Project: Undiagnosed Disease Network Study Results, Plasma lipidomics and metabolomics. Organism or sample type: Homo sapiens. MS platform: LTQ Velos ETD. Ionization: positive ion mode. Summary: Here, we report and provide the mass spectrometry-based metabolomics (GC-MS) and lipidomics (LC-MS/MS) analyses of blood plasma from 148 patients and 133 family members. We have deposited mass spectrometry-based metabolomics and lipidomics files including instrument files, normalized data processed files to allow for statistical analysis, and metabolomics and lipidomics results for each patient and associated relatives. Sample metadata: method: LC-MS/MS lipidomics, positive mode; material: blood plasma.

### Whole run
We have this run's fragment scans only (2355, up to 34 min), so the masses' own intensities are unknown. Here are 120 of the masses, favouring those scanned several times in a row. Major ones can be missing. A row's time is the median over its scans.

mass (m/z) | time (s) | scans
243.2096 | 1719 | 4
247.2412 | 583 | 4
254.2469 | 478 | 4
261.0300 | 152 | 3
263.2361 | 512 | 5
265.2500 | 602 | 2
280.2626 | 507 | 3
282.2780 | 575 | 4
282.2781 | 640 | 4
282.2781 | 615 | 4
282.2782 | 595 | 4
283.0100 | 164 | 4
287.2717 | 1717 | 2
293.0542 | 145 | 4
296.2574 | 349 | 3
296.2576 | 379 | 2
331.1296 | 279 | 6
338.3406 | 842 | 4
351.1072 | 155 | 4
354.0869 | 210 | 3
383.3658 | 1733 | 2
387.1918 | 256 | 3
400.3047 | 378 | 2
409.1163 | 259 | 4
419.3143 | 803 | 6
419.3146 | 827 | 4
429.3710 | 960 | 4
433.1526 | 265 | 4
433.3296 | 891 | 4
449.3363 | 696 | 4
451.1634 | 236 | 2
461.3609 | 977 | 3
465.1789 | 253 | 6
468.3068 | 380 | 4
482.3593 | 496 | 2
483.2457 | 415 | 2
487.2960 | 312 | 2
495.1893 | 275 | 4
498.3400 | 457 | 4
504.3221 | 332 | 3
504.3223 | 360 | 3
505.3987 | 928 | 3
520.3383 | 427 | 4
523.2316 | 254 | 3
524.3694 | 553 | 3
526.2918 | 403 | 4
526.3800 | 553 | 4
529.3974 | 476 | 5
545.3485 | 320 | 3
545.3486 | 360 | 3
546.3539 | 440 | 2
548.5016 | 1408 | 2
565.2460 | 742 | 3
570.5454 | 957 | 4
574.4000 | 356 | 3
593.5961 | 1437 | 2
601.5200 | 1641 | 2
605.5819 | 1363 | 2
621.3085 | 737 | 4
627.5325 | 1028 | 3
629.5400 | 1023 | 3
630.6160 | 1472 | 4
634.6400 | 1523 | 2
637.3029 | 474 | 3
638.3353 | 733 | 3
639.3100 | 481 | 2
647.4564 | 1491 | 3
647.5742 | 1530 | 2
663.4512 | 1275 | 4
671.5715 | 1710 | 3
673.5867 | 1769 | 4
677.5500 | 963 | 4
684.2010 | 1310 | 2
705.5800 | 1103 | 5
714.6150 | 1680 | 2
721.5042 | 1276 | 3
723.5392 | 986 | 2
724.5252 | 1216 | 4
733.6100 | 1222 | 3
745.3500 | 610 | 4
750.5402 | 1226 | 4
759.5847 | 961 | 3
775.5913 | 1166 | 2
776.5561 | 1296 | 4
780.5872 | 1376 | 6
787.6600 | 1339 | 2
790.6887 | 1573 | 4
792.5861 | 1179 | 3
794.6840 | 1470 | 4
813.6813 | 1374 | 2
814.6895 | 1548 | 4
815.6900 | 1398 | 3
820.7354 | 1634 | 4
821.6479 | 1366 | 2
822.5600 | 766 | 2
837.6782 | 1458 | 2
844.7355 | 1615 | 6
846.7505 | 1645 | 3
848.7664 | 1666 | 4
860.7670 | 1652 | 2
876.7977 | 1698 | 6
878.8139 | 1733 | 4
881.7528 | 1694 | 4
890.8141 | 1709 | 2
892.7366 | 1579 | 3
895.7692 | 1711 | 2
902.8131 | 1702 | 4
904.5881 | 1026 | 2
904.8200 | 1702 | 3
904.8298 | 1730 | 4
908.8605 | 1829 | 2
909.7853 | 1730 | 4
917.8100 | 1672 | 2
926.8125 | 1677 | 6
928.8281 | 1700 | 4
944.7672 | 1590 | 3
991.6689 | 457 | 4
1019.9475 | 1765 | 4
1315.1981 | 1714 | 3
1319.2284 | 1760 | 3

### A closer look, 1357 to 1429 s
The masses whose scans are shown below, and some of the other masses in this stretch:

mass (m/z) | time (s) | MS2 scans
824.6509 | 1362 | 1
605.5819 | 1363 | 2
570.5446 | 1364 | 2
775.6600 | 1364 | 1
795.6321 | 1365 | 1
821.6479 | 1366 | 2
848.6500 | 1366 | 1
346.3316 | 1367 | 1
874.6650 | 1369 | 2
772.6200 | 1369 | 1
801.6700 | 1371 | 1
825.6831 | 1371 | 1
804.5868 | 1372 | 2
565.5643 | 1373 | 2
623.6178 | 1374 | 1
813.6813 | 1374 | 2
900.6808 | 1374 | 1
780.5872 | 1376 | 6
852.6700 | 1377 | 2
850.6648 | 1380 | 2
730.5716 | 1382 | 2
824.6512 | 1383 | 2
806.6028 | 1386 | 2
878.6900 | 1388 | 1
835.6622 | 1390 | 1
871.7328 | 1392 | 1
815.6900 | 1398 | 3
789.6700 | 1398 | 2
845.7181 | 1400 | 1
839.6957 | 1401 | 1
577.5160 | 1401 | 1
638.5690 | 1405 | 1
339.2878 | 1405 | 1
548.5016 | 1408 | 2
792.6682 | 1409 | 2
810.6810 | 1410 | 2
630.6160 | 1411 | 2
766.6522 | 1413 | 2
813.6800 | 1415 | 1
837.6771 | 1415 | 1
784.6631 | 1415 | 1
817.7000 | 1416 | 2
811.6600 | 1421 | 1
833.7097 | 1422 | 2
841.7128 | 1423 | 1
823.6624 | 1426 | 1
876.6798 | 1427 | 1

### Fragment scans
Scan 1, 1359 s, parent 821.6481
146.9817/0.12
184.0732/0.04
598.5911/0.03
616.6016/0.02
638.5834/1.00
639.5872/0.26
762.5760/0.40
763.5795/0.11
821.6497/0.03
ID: C46H91N2NaO6P+; most likely C46H91N2O6P as [M+Na]+. No structure assigned. Class: Sphingolipids.
Peak formulas, by exact mass:
146.9817 C2H5NaO4P+
762.5760 C43H82NNaO6P+ (C3H9N lost)
821.6497 precursor

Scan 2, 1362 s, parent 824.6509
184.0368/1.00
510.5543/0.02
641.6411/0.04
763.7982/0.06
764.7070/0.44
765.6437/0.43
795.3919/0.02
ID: C48H91NO7P+; most likely C48H90NO7P as [M+H]+. No structure assigned. A better scan would help confirm this.
Peak formulas, by exact mass:
184.0368 C4H11NO5P+
641.6411 C41H85O4+

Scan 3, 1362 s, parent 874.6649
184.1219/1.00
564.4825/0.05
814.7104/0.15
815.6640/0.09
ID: The ion is C52H93NO7P+. A better scan would help confirm this. Much of the strong signal is not assigned to this ion.

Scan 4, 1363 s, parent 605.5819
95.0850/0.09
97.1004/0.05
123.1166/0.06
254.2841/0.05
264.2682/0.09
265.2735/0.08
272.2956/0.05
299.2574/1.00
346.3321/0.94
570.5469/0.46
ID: Reads as inorganic or metal-containing ion. A better scan would help confirm this.

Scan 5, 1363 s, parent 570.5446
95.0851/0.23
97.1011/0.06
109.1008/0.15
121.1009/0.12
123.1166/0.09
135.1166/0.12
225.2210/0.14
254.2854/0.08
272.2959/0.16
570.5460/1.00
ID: By mass alone: 135.1166 C10H15+, 123.1166 C9H15+, 121.1009 C9H13+, 109.1008 C8H13+, 97.1011 C7H13+, 95.0851 C7H11+.

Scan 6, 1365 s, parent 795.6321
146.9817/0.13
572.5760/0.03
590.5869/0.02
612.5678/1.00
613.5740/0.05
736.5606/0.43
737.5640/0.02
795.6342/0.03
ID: C44H89N2NaO6P+; most likely C44H89N2O6P as [M+Na]+. No structure assigned.
Peak formulas, by exact mass:
146.9817 C2H5NaO4P+
736.5606 C41H80NNaO6P+ (C3H9N lost)
795.6342 precursor

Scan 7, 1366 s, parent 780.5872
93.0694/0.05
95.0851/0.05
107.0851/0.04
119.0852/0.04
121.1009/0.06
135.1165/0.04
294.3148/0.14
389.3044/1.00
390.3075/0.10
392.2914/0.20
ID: The ion is C45H83NO7P+.
Peak formulas, by exact mass:
93.0694 C7H9+
95.0851 C7H11+
107.0851 C8H11+
119.0852 C9H11+
121.1009 C9H13+
294.3148 C20H40N+
389.3044 C25H41O3+
392.2914 C20H43NO4P+

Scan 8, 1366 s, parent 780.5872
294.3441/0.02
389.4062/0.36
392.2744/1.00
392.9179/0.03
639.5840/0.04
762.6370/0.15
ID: The ion is C45H83NO7P+. A better scan would help confirm this.

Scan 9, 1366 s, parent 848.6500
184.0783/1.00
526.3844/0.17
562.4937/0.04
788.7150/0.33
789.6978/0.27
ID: Tentative composition C50H91NO7P+. A better scan would help confirm this. Much of the strong signal is not assigned to this ion.

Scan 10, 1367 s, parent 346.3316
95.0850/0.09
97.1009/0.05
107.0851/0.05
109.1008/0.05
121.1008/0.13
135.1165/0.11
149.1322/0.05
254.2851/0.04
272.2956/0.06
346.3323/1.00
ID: Tentative formulas, best first: C20H44NO3+ 0.32. By mass alone: 135.1165 C10H15+, 121.1008 C9H13+, 109.1008 C8H13+, 107.0851 C8H11+, 97.1009 C7H13+, 95.0850 C7H11+.

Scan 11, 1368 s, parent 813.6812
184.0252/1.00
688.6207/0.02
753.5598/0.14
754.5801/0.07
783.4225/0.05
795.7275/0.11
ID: Tentative composition C47H94N2O6P+. A better scan would help confirm this.

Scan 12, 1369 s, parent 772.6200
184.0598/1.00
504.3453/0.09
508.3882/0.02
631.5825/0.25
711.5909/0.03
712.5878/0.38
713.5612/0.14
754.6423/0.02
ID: A weak lead: PC O-36:2, C44H86NO7P, [M+H]+. A better scan would help confirm this.
Peak formulas, by exact mass:
184.0598 C8H10NO4+
504.3453 C26H51NO6P+

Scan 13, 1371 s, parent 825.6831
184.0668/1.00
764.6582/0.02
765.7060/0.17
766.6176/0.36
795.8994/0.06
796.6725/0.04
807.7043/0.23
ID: Tentative composition C48H94N2O6P+. A better scan would help confirm this. Much of the strong signal is not assigned to this ion.

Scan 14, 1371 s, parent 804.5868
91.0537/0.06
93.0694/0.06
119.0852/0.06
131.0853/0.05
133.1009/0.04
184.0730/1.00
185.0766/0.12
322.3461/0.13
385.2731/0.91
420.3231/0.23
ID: The ion is C47H83NO7P+.
Peak formulas, by exact mass:
91.0537 C7H7+
93.0694 C7H9+
119.0852 C9H11+
131.0853 C10H11+
133.1009 C10H13+
184.0730 C5H15NO4P+
322.3461 C22H44N+
385.2731 C25H37O3+
420.3231 C22H47NO4P+

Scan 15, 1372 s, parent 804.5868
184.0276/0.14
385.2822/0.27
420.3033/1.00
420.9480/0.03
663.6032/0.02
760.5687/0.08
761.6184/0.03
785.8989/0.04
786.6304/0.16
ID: The ion is C47H83NO7P+. A better scan would help confirm this.

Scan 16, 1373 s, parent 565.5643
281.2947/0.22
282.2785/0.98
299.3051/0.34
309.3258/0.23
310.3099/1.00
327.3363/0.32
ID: [M+H]+ of C36H72N2O2; probably N-[2-(hexadecanoylamino)ethyl]octadecanamide, CCCCCCCCCCCCCCCCCC(=O)NCCNC(=O)CCCCCCCCCCCCCCC or a near isomer.
Peak formulas, by exact mass:
281.2947 C18H37N2+
282.2785 C18H36NO+
299.3051 C18H39N2O+
309.3258 C20H41N2+
310.3099 C20H40NO+
327.3363 C20H43N2O+

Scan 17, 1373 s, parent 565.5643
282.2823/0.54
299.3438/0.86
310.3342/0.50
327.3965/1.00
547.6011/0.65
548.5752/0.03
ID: The ion is C36H73N2O2+. A better scan would help confirm this.

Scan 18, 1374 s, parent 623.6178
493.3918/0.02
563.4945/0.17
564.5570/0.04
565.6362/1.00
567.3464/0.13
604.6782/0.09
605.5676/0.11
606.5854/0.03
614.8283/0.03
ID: Reads as inorganic or metal-containing ion. A better scan would help confirm this.

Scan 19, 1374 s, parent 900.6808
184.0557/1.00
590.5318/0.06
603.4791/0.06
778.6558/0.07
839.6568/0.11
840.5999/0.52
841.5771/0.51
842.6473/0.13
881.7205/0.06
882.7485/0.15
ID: Tentative composition C54H95NO7P+. A better scan would help confirm this.

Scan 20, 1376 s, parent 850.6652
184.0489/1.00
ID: A weak lead: PC 42:3, C50H94NO8P, [M+H-H2O]+.

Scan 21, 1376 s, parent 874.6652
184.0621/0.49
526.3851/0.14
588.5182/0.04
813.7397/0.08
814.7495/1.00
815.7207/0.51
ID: Tentative composition C52H93NO7P+. A better scan would help confirm this. Much of the strong signal is not assigned to this ion.

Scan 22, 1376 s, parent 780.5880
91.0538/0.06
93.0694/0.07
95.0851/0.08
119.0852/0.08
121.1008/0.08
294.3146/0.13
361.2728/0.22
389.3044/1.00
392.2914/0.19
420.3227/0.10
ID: The ion is C45H83NO7P+.
Peak formulas, by exact mass:
91.0538 C7H7+
93.0694 C7H9+
95.0851 C7H11+
119.0852 C9H11+
121.1008 C9H13+
294.3146 C20H40N+
361.2728 C23H37O3+
389.3044 C25H41O3+
392.2914 C20H43NO4P+
420.3227 C22H47NO4P+

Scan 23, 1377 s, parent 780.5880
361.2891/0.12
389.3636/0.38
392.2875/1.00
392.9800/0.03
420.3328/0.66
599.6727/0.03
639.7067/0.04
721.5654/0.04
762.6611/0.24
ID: Tentative composition C45H83NO7P+.

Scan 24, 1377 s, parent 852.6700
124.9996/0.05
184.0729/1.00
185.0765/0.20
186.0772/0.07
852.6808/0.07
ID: Probably PC O-42:5, C50H92NO7P, as [M+H]+. What was isolated is the M+2 isotope of that ion.

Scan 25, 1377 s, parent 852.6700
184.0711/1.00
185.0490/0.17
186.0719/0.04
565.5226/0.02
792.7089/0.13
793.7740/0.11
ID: Tentative composition C50H93NO7P+. What was isolated is the M+2 isotope of that ion.

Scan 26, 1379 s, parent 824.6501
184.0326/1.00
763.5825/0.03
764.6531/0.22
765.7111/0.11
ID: Tentative composition C48H91NO7P+.

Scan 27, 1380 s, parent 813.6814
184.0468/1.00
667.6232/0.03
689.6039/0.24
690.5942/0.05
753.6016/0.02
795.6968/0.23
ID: Tentative composition C47H94N2O6P+. A better scan would help confirm this.

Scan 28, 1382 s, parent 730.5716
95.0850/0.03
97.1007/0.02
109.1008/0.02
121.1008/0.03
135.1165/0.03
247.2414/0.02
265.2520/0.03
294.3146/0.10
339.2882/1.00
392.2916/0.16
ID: The ion is C41H81NO7P+.
Peak formulas, by exact mass:
294.3146 C20H40N+
339.2882 C21H39O3+
392.2916 C20H43NO4P+

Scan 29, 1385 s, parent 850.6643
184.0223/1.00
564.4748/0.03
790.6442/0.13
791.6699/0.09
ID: Tentative composition C50H93NO7P+.

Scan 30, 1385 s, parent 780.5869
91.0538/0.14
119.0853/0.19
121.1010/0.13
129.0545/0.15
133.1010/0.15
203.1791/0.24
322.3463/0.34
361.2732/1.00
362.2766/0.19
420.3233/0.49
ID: The ion is C45H83NO7P+.
Peak formulas, by exact mass:
91.0538 C7H7+
119.0853 C9H11+
121.1010 C9H13+
129.0545 C6H9O3+
133.1010 C10H13+
203.1791 C15H23+
322.3463 C22H44N+
361.2732 C23H37O3+

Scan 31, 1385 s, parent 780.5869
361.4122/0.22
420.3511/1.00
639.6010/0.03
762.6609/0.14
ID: Probably PE 40:3, C45H84NO8P, as [M+H-H2O]+.

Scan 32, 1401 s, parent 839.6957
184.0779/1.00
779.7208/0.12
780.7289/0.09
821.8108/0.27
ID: Tentative composition C49H96N2O6P+. A better scan would help confirm this. Much of the strong signal is not assigned to this ion.

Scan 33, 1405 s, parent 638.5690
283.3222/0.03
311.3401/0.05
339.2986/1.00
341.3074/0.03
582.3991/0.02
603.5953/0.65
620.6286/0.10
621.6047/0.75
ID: Reads as inorganic or metal-containing ion.

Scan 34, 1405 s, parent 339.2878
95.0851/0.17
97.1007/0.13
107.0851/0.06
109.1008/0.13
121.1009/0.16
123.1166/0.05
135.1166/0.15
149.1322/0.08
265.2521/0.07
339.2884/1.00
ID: C21H39O3+; most likely C21H40O4 as [M+H-H2O]+. No structure assigned.
Peak formulas, by exact mass:
95.0851 C7H11+
97.1007 C7H13+
107.0851 C8H11+
109.1008 C8H13+
121.1009 C9H13+
123.1166 C9H15+
135.1166 C10H15+
149.1322 C11H17+
265.2521 C18H33O+ (C3H6O2 lost)
339.2884 precursor

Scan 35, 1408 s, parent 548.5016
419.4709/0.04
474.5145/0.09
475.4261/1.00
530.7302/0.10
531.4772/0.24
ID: The ion is C35H66NO3+. A better scan would help confirm this. Much of the strong signal is not assigned to this ion.

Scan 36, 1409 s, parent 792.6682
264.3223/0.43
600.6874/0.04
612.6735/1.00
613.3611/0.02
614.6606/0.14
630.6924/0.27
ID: The ion is C48H90NO7+. A better scan would help confirm this.

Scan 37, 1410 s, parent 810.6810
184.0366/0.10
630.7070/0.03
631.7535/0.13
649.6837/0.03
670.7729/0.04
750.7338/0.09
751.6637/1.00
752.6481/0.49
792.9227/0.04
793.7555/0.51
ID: Tentative composition C48H92NO8+. A better scan would help confirm this.

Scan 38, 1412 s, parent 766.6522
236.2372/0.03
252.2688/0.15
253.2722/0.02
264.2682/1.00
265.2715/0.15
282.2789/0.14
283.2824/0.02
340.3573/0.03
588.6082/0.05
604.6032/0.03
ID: C46H88NO7+; most likely C46H89NO8 as [M+H-H2O]+. No structure assigned. Class: Sphingolipids.
Peak formulas, by exact mass:
252.2688 C17H34N+
264.2682 C18H34N+
282.2789 C18H36NO+
588.6082 C40H78NO+

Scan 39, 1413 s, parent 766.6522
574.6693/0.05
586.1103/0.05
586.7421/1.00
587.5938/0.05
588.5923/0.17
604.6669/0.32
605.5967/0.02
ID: Tentative composition C46H88NO7+. Much of the strong signal is not assigned to this ion.

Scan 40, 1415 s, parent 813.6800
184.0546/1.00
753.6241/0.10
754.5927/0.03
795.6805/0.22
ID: Tentative composition C47H94N2O6P+. A better scan would help confirm this. Much of the strong signal is not assigned to this ion.

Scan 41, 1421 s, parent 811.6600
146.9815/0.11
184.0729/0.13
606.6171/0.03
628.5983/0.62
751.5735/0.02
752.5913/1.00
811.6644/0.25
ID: Probably SM 40:0;O2, C45H93N2O6P, as [M+Na]+.
Peak formulas, by exact mass:
146.9815 C2H5NaO4P+
628.5983 C40H79NNaO2+
752.5913 C42H84NNaO6P+ (C3H9N lost)
811.6644 precursor

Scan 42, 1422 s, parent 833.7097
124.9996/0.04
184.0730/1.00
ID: A weak lead: PC O-39:1, C47H94NO7P, [M+NH4]+. A better scan would help confirm this.
Peak formulas, by exact mass:
184.0730 C5H15NO4P+

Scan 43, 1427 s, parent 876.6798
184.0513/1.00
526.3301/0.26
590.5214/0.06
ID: Probably PC O-44:6, C52H94NO7P, as [M+H]+. A better scan would help confirm this.

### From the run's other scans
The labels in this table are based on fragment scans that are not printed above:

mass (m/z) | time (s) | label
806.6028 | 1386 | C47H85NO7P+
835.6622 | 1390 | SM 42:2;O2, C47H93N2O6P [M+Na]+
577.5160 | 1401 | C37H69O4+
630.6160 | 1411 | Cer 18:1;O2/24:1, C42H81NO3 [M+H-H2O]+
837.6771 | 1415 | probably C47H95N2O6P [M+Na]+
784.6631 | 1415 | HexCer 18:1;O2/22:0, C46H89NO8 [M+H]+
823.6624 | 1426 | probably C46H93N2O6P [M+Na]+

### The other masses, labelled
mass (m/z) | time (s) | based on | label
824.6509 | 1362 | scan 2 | probably C48H90NO7P [M+H]+
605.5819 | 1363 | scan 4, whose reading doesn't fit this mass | not assigned
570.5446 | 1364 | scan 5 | not assigned
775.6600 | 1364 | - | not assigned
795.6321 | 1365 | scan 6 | probably C44H89N2O6P [M+Na]+
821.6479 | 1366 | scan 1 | probably C46H91N2O6P [M+Na]+
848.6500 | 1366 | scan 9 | tentatively C50H91NO7P+ (the spectrum may be mixed)
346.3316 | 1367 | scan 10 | not assigned
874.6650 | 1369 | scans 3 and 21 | probably C52H93NO7P+ (the spectrum may be mixed)
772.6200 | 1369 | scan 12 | tentatively PC O-36:2, C44H86NO7P [M+H]+
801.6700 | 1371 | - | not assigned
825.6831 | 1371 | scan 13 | tentatively C48H94N2O6P+ (the spectrum may be mixed)
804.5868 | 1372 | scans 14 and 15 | C47H83NO7P+
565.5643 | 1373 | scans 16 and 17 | likely N-[2-(hexadecanoylamino)ethyl]octadecanamide or an isomer, C36H72N2O2 [M+H]+, usually a lab contaminant
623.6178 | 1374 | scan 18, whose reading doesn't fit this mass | not assigned
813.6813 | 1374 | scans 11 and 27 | tentatively C47H94N2O6P+
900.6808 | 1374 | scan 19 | tentatively C54H95NO7P+
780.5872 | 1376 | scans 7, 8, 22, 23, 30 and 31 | likely PE 40:3, C45H84NO8P [M+H-H2O]+
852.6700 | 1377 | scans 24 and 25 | perhaps an isotope peak of C50H93NO7P+
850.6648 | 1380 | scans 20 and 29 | tentatively PC 42:3, C50H94NO8P [M+H-H2O]+
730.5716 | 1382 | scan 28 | C41H81NO7P+
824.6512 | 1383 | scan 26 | tentatively C48H91NO7P+
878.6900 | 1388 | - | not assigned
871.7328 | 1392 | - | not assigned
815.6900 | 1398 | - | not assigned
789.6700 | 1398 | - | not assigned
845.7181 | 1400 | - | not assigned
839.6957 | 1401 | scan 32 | tentatively C49H96N2O6P+ (the spectrum may be mixed)
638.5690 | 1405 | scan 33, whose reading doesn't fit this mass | not assigned
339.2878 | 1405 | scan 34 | probably C21H40O4 [M+H-H2O]+
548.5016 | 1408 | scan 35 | probably C35H66NO3+ (the spectrum may be mixed)
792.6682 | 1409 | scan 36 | probably C48H90NO7+
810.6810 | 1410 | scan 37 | tentatively C48H92NO8+
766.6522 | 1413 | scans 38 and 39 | probably C46H89NO8 [M+H-H2O]+
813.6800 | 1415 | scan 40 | tentatively C47H94N2O6P+ (the spectrum may be mixed)
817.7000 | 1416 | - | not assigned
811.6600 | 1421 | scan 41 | likely SM 40:0;O2, C45H93N2O6P [M+Na]+
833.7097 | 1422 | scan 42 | tentatively PC O-39:1, C47H94NO7P [M+NH4]+
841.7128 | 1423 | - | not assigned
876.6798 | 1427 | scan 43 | likely PC O-44:6, C52H94NO7P [M+H]+